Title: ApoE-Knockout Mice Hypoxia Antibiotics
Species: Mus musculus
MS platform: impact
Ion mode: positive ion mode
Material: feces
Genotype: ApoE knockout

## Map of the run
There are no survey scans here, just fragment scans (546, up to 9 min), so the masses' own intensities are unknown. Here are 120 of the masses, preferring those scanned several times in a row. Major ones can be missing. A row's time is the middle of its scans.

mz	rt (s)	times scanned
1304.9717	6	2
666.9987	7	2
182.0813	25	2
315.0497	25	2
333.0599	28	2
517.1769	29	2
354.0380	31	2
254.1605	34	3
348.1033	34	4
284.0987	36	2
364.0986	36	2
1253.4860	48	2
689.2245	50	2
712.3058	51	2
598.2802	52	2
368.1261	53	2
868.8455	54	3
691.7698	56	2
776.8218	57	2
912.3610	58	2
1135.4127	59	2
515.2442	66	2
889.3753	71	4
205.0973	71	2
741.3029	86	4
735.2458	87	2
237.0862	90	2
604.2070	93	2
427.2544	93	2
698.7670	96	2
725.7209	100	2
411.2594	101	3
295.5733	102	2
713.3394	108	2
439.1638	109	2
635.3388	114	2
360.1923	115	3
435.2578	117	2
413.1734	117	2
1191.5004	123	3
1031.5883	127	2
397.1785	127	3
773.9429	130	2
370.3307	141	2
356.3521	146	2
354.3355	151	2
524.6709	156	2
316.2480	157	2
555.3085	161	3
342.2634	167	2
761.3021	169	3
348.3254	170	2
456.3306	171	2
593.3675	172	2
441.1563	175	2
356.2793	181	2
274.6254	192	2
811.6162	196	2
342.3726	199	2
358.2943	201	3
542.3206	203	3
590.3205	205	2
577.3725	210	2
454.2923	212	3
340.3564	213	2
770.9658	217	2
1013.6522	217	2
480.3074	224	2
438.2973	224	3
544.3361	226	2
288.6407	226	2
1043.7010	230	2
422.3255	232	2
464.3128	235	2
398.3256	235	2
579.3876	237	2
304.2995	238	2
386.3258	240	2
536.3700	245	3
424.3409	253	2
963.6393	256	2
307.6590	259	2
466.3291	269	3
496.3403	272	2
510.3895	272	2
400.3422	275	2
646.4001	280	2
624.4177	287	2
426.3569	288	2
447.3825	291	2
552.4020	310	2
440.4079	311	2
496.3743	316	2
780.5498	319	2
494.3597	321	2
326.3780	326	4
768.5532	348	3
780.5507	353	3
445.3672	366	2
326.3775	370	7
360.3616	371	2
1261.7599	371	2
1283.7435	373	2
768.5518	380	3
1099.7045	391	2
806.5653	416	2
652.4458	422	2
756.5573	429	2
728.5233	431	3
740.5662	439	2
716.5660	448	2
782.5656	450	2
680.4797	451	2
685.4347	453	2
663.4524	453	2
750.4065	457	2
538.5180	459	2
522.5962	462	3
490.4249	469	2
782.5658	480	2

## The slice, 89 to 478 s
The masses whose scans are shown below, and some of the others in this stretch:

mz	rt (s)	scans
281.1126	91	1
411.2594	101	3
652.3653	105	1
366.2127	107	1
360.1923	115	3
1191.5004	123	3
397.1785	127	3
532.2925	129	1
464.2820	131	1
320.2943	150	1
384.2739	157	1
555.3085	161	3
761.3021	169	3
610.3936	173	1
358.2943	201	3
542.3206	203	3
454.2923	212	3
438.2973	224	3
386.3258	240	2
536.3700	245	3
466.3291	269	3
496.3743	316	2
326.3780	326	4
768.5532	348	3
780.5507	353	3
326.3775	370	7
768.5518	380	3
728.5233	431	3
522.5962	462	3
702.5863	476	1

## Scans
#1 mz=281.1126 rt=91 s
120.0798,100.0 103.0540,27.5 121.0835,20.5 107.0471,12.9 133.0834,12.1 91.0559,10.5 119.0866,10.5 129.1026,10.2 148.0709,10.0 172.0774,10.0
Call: Likely formula C13H16N2O5 ([M+H]+, ion C13H17N2O5+). (p = 0.92). Likely class: Carboxylic acids and derivatives.
Fragment ions: 129.1026 C6H13N2O+ | 120.0798 C8H10N+ | 103.0540 C8H7+
Structure candidates for C13H16N2O5 [M+H]+, most likely first: 14% H-phe-asp-oh, NC(Cc1ccccc1)C(=O)NC(CC(=O)O)C(=O)O | 11% Asp-Phe, NC(CC(=O)O)C(=O)NC(Cc1ccccc1)C(=O)O | 5% beta-aspartyl-phenylalanine, NC(CC(=O)NC(Cc1ccccc1)C(=O)O)C(=O)O | 70% other

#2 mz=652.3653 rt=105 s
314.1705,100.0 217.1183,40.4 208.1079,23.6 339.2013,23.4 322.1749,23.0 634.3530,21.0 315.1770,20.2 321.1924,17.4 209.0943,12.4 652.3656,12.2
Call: Likely formula C30H49N7O9 ([M+H]+, ion C30H50N7O9+). (p = 0.94). Likely class: Polypeptides.
Fragment ions: 652.3656 precursor | 634.3530 C30H48N7O8+ (H2O lost) | 321.1924 C16H25N4O3+ | 209.0943 C13H11N3+• | 208.1079 C10H14N3O2+
Structure candidates for C30H49N7O9 [M+H]+, most likely first: 16% CC(C)CC(NC(=O)C1CCCN1C(=O)C(N)CCC(N)=O)C(=O)N1CCCC1C(=O)N1CCCC1C(=O)NC(C(=O)O)C(C)O (in silico) | 84% other

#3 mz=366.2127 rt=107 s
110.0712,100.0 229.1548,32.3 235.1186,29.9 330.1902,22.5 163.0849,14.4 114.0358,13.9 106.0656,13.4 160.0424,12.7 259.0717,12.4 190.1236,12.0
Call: Likely formula C17H27N5O4 ([M+H]+, ion C17H28N5O4+). (p = 0.92).
Fragment ions: 330.1902 C17H24N5O2+ (2 H2O lost) | 235.1186 C11H15N4O2+ | 229.1548 C11H21N2O3+ | 163.0849 C7H9N5+• | 110.0712 C5H8N3+ | 106.0656 C7H8N+
Structure candidates for C17H27N5O4 [M+H]+, most likely first: 26% CC(C)CC(NC(=O)C1CCCN1C(=O)C(N)Cc1cnc[nH]1)C(=O)O | 16% CCC(C)C(NC(=O)C1CCCN1C(=O)C(N)Cc1cnc[nH]1)C(=O)O | 58% other

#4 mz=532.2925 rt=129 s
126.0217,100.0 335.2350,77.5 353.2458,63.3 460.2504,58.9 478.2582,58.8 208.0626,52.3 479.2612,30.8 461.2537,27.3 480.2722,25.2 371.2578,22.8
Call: Likely formula C26H45NO8S ([M+H]+, ion C26H46NO8S+). (p = 0.93). Likely class: Steroids and steroid derivatives.
Fragment ions: 460.2504 C26H38NO4S+ | 371.2578 C24H35O3+ | 353.2458 C24H33O2+ | 335.2350 C24H31O+ | 208.0626 C7H14NO4S+ | 126.0217 C2H8NO3S+
Structure candidates for C26H45NO8S [M+H]+, most likely first: 5% CC(CCC(=O)NCCS(=O)(=O)O)C1CCC2C3C(O)CC4C(O)C(O)CCC4(C)C3CC(O)C12C | 4% CC(CCC(=O)NCCS(=O)(=O)O)C1CCC2C3C(O)C(O)C4CC(O)CCC4(C)C3CC(O)C12C (in silico) | 4% CC(CCC(=O)NCCS(=O)(=O)O)C1CCC2(O)C3C(O)CC4CC(O)CC(O)C4(C)C3CCC12C | 87% other

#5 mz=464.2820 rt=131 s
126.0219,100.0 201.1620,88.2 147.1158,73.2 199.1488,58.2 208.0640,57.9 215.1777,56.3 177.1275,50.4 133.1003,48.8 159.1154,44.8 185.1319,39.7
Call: The ion is C26H42NO4S+. (p = 0.98). Likely class: Steroids and steroid derivatives.
Fragment ions: 215.1777 C16H23+ | 208.0640 C7H14NO4S+ | 199.1488 C15H19+ | 185.1319 C14H17+ | 177.1275 C12H17O+ | 147.1158 C11H15+ | 133.1003 C10H13+ | 126.0219 C2H8NO3S+

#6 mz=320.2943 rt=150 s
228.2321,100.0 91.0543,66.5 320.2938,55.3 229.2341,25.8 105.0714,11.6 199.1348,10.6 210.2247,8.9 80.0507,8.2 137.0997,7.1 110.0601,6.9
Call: The ion is C21H38NO+. (p = 0.94). Likely class: Benzene and substituted derivatives.
Fragment ions: 320.2938 precursor | 228.2321 C14H30NO+ (C7H8 lost) | 110.0601 C6H8NO+ | 91.0543 C7H7+

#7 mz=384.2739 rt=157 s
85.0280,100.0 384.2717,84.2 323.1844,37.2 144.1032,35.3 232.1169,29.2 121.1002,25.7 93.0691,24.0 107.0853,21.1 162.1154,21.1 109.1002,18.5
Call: The ion is C21H38NO5+. (p = 0.92).
Fragment ions: 384.2717 precursor | 232.1169 C10H18NO5+ | 121.1002 C9H13+ | 109.1002 C8H13+ | 107.0853 C8H11+ | 93.0691 C7H9+ | 85.0280 C4H5O2+

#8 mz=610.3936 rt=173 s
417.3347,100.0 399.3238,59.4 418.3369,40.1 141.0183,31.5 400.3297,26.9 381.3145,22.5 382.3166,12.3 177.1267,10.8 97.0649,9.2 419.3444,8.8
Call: Likely formula C33H52O9 ([M+NH4]+, ion C33H56NO9+). (p = 0.90). Likely class: Steroids and steroid derivatives.
Fragment ions: 417.3347 C27H45O3+ | 399.3238 C27H43O2+ | 381.3145 C27H41O+ | 177.1267 C12H17O+ | 141.0183 C6H5O4+ | 97.0649 C6H9O+

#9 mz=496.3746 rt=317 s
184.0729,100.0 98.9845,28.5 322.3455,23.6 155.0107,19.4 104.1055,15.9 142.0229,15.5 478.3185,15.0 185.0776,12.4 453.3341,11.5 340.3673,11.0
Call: The ion is C25H55NO6P+. (p = 0.99). Likely class: Glycerophospholipids.
Fragment ions: 453.3341 C23H50O6P+ (C2H5N lost) | 322.3455 C22H44N+ | 184.0729 C5H15NO4P+ | 155.0107 C3H8O5P+ | 98.9845 H4O4P+

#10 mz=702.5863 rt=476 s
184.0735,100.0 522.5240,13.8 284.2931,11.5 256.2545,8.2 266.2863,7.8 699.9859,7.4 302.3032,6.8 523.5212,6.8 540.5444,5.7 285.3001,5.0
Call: Best formula C40H79NO8 as [M+H]+; not identified further.
Fragment ions: 523.5212 C38H67+ | 522.5240 C34H68NO2+ | 302.3032 C18H40NO2+ | 284.2931 C18H38NO+

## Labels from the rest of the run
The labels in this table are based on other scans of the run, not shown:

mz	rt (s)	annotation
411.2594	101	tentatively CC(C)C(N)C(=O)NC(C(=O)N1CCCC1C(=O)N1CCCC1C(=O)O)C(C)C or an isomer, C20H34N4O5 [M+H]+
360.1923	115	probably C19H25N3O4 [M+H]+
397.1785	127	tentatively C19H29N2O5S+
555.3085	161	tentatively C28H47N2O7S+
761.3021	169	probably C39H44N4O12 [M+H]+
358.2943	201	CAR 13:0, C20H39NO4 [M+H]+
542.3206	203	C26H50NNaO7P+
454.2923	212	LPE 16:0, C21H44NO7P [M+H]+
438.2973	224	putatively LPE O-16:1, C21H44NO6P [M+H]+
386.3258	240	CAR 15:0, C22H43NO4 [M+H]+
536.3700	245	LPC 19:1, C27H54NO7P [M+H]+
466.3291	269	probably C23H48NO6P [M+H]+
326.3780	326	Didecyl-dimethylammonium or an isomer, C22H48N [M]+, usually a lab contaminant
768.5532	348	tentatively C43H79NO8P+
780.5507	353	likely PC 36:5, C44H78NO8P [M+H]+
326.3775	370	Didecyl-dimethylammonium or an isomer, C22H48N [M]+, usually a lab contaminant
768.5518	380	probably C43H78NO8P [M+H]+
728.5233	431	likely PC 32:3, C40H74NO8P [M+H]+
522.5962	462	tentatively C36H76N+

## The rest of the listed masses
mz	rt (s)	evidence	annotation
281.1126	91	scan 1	probably C13H16N2O5 [M+H]+
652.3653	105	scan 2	probably C30H49N7O9 [M+H]+
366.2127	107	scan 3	probably C17H27N5O4 [M+H]+
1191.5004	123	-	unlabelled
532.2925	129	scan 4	probably C26H45NO8S [M+H]+
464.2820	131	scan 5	C26H42NO4S+
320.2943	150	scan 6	C21H38NO+
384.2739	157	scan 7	C21H38NO5+
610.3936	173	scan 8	probably C33H52O9 [M+NH4]+
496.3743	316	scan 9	C25H55NO6P+
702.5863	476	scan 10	probably C40H79NO8 [M+H]+